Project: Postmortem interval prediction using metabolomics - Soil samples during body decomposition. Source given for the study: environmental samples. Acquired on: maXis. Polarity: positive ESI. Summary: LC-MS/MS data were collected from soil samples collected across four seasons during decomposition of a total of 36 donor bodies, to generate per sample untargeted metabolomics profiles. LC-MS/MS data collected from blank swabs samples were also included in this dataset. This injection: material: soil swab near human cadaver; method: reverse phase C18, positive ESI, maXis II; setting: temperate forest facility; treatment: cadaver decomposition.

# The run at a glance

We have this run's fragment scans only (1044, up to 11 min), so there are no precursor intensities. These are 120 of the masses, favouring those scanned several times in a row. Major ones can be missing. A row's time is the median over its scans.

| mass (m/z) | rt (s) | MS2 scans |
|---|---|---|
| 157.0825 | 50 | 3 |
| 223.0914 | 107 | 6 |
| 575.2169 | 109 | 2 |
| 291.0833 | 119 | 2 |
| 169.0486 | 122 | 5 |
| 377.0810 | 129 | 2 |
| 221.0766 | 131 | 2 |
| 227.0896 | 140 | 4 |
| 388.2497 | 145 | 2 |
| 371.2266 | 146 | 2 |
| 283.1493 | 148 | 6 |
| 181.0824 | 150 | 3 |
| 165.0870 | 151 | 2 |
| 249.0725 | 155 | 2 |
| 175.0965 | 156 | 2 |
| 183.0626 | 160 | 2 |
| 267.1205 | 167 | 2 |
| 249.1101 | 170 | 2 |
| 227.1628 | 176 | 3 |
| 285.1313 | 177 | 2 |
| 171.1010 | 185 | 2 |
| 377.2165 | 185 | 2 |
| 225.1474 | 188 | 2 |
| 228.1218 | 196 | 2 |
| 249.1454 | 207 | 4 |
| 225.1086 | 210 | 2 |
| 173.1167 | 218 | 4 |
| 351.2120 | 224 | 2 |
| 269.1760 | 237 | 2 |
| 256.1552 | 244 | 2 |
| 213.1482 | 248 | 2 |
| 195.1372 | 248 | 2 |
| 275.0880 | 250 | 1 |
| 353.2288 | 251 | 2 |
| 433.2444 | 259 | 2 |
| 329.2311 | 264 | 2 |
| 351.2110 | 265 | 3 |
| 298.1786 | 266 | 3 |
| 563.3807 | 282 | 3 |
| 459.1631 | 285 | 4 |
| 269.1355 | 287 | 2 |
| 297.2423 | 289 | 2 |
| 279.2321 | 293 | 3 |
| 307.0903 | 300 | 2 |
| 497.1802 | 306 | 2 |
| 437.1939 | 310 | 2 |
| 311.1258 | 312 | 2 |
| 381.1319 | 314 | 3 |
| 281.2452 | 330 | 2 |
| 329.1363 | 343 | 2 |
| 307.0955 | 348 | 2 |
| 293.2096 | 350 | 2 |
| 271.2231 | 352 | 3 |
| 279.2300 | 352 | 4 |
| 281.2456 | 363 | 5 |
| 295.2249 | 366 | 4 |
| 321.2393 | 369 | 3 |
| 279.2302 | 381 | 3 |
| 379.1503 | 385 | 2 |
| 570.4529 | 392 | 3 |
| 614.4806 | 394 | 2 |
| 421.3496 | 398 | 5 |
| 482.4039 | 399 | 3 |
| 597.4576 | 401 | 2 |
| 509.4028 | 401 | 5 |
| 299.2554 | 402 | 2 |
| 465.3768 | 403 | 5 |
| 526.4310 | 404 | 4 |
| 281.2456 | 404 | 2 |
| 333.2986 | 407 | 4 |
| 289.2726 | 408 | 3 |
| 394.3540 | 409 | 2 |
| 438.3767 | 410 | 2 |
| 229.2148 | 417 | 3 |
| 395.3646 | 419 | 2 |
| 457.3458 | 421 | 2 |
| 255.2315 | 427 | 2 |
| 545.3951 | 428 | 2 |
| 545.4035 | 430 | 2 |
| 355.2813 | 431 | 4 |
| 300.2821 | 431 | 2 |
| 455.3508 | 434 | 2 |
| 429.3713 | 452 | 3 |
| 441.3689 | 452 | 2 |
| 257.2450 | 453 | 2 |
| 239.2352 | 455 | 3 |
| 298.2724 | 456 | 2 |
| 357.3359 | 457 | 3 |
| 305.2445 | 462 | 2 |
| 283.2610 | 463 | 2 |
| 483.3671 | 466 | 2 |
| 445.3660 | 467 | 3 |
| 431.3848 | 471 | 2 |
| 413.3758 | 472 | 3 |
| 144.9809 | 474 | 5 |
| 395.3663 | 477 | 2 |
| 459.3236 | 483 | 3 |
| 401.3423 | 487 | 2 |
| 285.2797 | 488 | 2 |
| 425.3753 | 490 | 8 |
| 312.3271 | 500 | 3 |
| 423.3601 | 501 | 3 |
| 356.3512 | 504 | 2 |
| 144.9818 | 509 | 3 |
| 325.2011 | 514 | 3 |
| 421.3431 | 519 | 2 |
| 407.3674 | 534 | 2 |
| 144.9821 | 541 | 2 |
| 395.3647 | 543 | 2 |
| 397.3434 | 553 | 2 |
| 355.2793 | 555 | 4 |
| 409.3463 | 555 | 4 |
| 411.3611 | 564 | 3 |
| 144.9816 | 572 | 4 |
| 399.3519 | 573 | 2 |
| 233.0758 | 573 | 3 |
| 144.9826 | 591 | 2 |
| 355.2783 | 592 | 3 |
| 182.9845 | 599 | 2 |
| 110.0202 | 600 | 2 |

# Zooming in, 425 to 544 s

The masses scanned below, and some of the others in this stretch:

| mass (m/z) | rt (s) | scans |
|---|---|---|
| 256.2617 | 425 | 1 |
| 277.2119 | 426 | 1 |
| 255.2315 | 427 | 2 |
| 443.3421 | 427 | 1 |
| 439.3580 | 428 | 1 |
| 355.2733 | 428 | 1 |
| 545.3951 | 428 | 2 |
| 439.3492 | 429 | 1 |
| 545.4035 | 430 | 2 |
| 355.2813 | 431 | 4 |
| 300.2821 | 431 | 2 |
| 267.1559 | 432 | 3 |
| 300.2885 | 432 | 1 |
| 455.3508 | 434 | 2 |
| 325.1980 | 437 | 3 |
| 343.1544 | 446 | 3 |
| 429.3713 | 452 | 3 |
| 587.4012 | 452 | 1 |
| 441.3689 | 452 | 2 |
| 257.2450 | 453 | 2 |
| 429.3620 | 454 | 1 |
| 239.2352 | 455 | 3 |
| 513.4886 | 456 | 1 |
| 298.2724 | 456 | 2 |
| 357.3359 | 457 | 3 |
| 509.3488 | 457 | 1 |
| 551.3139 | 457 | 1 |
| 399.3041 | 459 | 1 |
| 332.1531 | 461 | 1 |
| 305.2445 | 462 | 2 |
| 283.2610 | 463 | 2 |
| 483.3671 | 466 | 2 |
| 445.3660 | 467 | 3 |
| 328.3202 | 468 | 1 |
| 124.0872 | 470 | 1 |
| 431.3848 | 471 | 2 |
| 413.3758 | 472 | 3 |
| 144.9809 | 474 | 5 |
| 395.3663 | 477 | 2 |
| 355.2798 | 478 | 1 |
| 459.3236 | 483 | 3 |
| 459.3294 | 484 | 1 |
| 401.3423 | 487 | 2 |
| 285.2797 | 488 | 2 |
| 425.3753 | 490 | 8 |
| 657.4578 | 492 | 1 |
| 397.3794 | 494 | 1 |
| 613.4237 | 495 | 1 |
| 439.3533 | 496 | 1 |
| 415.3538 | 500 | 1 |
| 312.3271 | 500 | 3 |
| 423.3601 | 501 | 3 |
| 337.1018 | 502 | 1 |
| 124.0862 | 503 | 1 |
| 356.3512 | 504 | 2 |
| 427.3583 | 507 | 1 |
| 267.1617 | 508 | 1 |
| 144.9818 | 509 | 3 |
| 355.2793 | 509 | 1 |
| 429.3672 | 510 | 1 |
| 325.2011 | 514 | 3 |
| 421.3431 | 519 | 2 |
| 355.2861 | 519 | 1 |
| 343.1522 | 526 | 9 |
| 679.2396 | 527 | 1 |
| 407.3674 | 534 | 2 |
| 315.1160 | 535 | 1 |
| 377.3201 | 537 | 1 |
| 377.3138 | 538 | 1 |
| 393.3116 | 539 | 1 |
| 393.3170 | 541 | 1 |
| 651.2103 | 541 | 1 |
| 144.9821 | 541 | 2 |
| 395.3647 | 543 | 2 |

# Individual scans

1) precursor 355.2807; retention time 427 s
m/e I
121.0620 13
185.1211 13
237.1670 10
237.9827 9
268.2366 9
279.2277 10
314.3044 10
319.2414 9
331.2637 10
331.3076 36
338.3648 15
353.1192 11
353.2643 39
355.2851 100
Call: Ion formula probably C19H40NaO4+. Another ion of the same compound would help confirm this.

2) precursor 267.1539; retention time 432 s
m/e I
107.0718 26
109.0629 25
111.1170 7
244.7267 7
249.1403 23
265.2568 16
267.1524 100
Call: Low-mass fragments fit 111.1170 C8H15+. Ranked ion formulas (unconfirmed): C14H23N2OS+ 0.34. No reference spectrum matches.

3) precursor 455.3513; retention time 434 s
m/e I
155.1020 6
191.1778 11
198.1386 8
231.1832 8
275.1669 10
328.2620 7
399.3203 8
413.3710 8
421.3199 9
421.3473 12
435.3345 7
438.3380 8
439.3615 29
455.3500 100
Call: Ion formula probably C30H47O3+.

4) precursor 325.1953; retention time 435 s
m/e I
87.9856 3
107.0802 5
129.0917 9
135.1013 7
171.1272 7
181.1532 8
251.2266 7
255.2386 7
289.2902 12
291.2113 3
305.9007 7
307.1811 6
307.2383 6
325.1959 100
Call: Low-mass fragments fit 135.1013 C6H15O3+, 107.0802 C3H11N2O2+. No confident formula. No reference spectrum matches.

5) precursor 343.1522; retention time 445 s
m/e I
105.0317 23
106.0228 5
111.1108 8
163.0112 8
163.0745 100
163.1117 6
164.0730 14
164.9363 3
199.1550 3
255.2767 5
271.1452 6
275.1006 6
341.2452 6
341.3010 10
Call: [M+H]+ of C20H22O5, probably Di(propylene glycol) dibenzoate, CC(COCC(C)OC(=O)c1ccccc1)OC(=O)c1ccccc1. A better scan would help confirm this. Confidence 0.76.
Ranked candidates for C20H22O5 [M+H]+: 0.76 Di(propylene glycol) dibenzoate, CC(COCC(C)OC(=O)c1ccccc1)OC(=O)c1ccccc1; 0.05 2-(2-benzoyloxypropoxy)propyl benzoate, CC(COC(=O)c1ccccc1)OCC(C)OC(=O)c1ccccc1; 0.04 3-(3-benzoyloxypropoxy)propyl benzoate, O=C(OCCCOCCCOC(=O)c1ccccc1)c1ccccc1; 0.15 none of these
Peaks: 163.1117 = C11H15O+; 163.0745 = C10H11O2+ from *CC(C)OC(=O)c1ccccc1; 105.0317 = C7H5O+ benzoyl

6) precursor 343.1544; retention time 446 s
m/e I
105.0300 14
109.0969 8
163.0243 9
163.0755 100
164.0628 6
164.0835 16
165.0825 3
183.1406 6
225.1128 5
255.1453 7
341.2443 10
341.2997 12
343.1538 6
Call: [M+H]+ of C20H22O5, probably Di(propylene glycol) dibenzoate, CC(COCC(C)OC(=O)c1ccccc1)OC(=O)c1ccccc1. A better scan would help confirm this. Confidence 0.76.
Ranked candidates for C20H22O5 [M+H]+: 0.76 Di(propylene glycol) dibenzoate, CC(COCC(C)OC(=O)c1ccccc1)OC(=O)c1ccccc1; 0.05 2-(2-benzoyloxypropoxy)propyl benzoate, CC(COC(=O)c1ccccc1)OCC(C)OC(=O)c1ccccc1; 0.04 3-(3-benzoyloxypropoxy)propyl benzoate, O=C(OCCCOCCCOC(=O)c1ccccc1)c1ccccc1; 0.15 none of these
Peaks: 343.1538 = precursor; 225.1128 = C12H17O4+; 163.0755 = C10H11O2+ from *CC(C)OC(=O)c1ccccc1

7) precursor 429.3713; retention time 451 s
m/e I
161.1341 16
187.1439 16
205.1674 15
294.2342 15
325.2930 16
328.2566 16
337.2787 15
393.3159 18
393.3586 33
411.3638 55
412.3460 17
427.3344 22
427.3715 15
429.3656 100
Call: Neutral losses: NH3 to 412.3460, H2O to 411.3638. No confident formula. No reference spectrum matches.

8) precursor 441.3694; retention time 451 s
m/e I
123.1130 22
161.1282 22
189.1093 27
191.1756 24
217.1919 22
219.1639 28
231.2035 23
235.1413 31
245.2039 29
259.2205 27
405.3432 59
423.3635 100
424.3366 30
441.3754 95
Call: Composition C30H49O2+; not identified further. A better scan would help confirm this. Much of the strong signal is not assigned to this ion.

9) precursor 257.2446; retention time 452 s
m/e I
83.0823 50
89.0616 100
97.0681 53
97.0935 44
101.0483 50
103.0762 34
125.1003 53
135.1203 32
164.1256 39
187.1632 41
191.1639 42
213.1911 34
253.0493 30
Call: Ion formula probably C16H33O2+. A better scan would help confirm this.

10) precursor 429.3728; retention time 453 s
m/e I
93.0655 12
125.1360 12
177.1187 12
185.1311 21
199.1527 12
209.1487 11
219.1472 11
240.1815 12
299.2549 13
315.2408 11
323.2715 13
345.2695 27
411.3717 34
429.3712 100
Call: Ion formula probably C29H49O2+. A better scan would help confirm this. Much of the strong signal is not assigned to this ion.

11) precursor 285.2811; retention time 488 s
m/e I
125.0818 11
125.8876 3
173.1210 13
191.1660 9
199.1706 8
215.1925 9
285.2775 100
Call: Ion formula probably C18H37O2+. A better scan would help confirm this.

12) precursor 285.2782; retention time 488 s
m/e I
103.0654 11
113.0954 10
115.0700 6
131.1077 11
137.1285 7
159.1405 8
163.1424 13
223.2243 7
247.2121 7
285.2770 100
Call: Ion formula probably C18H37O2+. A better scan would help confirm this.

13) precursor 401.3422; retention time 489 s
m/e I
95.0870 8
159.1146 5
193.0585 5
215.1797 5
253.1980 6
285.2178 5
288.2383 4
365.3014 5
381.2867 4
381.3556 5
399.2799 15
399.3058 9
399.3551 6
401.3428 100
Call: Ion formula probably C27H45O2+. A better scan would help confirm this.

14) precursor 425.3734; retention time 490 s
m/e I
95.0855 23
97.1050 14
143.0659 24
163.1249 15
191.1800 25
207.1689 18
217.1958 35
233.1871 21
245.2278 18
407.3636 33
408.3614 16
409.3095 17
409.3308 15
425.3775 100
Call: Composition C30H49O+; not identified further. A better scan would help confirm this. Much of the strong signal is not assigned to this ion.

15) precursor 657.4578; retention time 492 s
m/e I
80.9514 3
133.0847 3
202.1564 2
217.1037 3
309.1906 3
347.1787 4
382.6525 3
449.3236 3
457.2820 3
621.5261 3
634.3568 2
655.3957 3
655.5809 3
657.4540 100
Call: Ion formula probably C34H66NaO10+. Another ion of the same compound would help confirm this.

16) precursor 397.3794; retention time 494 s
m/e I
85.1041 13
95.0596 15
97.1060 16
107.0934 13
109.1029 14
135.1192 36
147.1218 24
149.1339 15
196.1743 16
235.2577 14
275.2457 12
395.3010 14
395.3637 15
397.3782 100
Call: Low-mass fragments fit 149.1339 C11H17+, 109.1029 C8H13+. No confident formula. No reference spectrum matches.

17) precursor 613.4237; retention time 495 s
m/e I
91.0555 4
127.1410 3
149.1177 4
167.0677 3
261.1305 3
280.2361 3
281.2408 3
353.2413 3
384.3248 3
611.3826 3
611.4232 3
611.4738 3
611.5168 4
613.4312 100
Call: Ion formula probably C32H62NaO9+. Another ion of the same compound would help confirm this.

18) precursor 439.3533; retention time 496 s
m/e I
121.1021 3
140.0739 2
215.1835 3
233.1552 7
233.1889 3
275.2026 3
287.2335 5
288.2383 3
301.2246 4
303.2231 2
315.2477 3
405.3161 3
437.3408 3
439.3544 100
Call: Ion formula probably C30H47O2+. A better scan would help confirm this.

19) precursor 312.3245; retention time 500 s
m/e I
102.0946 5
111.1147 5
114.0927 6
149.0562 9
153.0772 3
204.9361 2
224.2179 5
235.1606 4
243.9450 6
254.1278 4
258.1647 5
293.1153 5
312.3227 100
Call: Ion formula probably C20H42NO+. A better scan would help confirm this.

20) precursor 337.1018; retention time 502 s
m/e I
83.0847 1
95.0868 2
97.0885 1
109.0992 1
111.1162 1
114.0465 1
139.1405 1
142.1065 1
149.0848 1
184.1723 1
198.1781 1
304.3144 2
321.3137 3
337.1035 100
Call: Composition C18H18NaO5+; not identified further. Another ion of the same compound would help confirm this.

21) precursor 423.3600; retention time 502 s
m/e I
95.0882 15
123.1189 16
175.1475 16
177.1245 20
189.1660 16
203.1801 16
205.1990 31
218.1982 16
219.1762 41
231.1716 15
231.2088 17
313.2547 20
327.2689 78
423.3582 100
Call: C30H47O+; most likely C30H46O as [M+H]+. No structure assigned. A better scan would help confirm this. Confidence 0.79.
Peaks: 423.3582 = precursor; 327.2689 = C23H35O+; 313.2547 = C22H33O+; 231.2088 = C17H27+; 231.1716 = C16H23O+; 219.1762 = C15H23O+; 203.1801 = C15H23+; 189.1660 = C14H21+; 175.1475 = C13H19+

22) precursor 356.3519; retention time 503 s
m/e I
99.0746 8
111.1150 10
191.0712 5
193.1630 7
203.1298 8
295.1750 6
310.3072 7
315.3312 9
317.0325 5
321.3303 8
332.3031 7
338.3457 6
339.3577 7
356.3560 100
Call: Ion formula probably C22H46NO2+. A better scan would help confirm this.

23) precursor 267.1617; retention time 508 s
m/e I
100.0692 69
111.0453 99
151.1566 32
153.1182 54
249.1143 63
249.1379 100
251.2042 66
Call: Ion formula probably C15H23O4+. A better scan would help confirm this.

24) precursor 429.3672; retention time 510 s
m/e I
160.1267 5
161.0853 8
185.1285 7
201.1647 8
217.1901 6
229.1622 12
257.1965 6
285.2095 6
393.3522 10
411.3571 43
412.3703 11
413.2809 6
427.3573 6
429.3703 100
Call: Ion formula probably C29H49O2+. A better scan would help confirm this.

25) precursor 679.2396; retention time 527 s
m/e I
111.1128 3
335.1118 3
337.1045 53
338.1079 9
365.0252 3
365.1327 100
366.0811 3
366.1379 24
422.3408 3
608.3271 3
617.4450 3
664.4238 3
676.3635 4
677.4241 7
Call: Ranked ion formulas (unconfirmed): C29H43O18+ 0.22; C36H39O13+ 0.18. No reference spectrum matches.

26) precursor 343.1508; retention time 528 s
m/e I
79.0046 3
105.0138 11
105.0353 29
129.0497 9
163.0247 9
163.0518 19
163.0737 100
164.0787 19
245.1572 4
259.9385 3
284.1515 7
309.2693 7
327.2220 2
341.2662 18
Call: [M+H]+ of C20H22O5, probably Di(propylene glycol) dibenzoate, CC(COCC(C)OC(=O)c1ccccc1)OC(=O)c1ccccc1. A better scan would help confirm this. Confidence 0.77.
Ranked candidates for C20H22O5 [M+H]+: 0.77 Di(propylene glycol) dibenzoate, CC(COCC(C)OC(=O)c1ccccc1)OC(=O)c1ccccc1; 0.03 3-(3-benzoyloxypropoxy)propyl benzoate, O=C(OCCCOCCCOC(=O)c1ccccc1)c1ccccc1; 0.20 none of these
Peaks: 163.0737 = C10H11O2+ from *CC(C)OC(=O)c1ccccc1; 105.0353 = C7H5O+ benzoyl

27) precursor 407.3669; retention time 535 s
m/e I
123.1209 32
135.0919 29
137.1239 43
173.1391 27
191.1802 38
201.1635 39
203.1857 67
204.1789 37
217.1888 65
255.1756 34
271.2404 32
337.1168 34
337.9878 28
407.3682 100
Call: Ion formula probably C30H47+. A better scan would help confirm this. Much of the strong signal is not assigned to this ion.

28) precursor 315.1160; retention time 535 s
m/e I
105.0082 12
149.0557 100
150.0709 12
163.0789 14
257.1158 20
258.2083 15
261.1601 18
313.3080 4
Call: C16H20NaO5+; most likely C16H20O5 as [M+Na]+. No structure assigned. A better scan would help confirm this. Confidence 0.74.
Ranked candidates for C16H20O5 [M+Na]+: 0.23 2-[2-(2-prop-2-ynoxyethoxy)ethoxy]ethyl benzoate, C#CCOCCOCCOCCOC(=O)c1ccccc1; 0.77 none of these
Peaks: 149.0557 = C7H10NaO2+

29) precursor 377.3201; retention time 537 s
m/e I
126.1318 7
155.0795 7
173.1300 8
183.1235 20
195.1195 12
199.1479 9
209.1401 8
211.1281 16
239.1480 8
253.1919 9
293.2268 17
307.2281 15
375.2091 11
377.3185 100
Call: Ion formula probably C28H41+. A better scan would help confirm this.

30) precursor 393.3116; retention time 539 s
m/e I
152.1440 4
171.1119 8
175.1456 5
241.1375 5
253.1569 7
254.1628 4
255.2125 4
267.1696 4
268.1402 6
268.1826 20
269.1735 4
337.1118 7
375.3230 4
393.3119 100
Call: Ion formula probably C28H41O+. A better scan would help confirm this.

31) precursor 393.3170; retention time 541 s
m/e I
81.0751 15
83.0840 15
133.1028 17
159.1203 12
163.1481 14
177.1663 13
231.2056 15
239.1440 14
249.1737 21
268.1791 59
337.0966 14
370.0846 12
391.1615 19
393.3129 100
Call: Ion formula probably C28H41O+. A better scan would help confirm this.

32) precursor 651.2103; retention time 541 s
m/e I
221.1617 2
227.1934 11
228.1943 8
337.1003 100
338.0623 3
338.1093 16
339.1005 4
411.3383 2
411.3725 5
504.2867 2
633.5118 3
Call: Ion formula probably C36H36NaO10+. A better scan would help confirm this. Confidence 0.70.

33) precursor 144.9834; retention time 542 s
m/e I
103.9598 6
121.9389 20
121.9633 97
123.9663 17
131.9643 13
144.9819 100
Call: Ion formula probably C5H2N2NaS+. A better scan would help confirm this. Much of the strong signal is not assigned to this ion.

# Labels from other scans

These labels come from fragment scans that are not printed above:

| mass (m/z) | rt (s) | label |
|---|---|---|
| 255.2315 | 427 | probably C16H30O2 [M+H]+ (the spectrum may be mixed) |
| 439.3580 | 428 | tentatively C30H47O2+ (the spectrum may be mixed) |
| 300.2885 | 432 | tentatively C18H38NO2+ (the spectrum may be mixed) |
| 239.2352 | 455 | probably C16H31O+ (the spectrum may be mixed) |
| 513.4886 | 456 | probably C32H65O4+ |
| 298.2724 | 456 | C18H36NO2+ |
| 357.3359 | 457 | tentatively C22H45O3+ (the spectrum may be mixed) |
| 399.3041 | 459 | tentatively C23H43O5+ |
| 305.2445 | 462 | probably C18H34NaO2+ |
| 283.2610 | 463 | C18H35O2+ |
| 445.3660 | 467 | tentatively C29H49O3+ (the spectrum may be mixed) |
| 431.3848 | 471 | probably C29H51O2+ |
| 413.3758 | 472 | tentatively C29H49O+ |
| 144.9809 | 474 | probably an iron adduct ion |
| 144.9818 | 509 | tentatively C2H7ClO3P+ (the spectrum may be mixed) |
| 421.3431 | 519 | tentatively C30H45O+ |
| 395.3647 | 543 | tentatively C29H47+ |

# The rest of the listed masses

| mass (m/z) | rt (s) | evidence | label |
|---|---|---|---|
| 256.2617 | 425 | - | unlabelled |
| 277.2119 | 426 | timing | probably [M+Na]+ of the molecule that gives 255.2315 (C16H30O2) |
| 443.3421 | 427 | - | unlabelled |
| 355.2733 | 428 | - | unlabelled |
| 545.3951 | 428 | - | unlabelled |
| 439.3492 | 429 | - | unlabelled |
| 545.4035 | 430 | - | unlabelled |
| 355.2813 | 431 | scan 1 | tentatively C19H40NaO4+ |
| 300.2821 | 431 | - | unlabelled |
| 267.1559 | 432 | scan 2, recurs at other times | unlabelled (perhaps background, or a peak's tail) |
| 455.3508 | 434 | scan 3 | tentatively C30H47O3+ |
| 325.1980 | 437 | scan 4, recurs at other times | unlabelled (perhaps background, or a peak's tail) |
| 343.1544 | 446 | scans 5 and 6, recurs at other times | likely Di(propylene glycol) dibenzoate, C20H22O5 [M+H]+, usually a lab contaminant (perhaps background, or a peak's tail) |
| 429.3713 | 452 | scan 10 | tentatively C29H49O2+ (the spectrum may be mixed) |
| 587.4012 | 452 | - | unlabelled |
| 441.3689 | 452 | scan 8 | probably C30H49O2+ (the spectrum may be mixed) |
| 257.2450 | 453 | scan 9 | tentatively C16H33O2+ |
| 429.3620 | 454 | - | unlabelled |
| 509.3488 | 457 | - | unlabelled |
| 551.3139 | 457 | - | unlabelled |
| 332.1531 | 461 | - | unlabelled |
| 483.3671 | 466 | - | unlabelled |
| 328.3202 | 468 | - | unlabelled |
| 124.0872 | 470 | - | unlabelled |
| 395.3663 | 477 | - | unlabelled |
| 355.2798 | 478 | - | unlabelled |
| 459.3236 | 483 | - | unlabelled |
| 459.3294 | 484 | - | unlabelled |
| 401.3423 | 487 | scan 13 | tentatively C27H45O2+ |
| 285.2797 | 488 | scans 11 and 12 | tentatively C18H37O2+ |
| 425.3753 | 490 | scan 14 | probably C30H49O+ (the spectrum may be mixed) |
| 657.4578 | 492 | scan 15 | tentatively C34H66NaO10+ |
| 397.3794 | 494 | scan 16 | unlabelled |
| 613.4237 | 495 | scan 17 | tentatively C32H62NaO9+ |
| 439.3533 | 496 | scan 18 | tentatively C30H47O2+ |
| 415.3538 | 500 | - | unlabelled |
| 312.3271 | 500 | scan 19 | tentatively C20H42NO+ |
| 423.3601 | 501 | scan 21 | probably C30H46O [M+H]+ |
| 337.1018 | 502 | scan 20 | probably C18H18NaO5+ |
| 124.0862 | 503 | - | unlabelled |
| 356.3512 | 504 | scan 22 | tentatively C22H46NO2+ |
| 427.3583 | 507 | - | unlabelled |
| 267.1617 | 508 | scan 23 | tentatively C15H23O4+ |
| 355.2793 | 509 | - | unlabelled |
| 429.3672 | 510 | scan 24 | tentatively C29H49O2+ |
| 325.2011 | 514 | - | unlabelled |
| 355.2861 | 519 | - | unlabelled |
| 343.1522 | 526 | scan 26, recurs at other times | likely Di(propylene glycol) dibenzoate, C20H22O5 [M+H]+, usually a lab contaminant (perhaps background, or a peak's tail) |
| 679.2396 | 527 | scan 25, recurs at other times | unlabelled (perhaps background, or a peak's tail) |
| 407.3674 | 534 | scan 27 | tentatively C30H47+ (the spectrum may be mixed) |
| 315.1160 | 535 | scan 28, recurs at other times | probably C16H20O5 [M+Na]+ (perhaps background, or a peak's tail) |
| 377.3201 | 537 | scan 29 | tentatively C28H41+ |
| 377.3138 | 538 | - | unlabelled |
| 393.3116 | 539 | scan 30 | tentatively C28H41O+ |
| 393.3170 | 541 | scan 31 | tentatively C28H41O+ |
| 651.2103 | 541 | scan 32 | tentatively C36H36NaO10+ |
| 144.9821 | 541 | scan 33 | tentatively C5H2N2NaS+ (the spectrum may be mixed) |

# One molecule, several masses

- At 427 s, 2 masses probably come from one molecule, C16H30O2: 255.2315 [M+H]+ and 277.2119 [M+Na]+.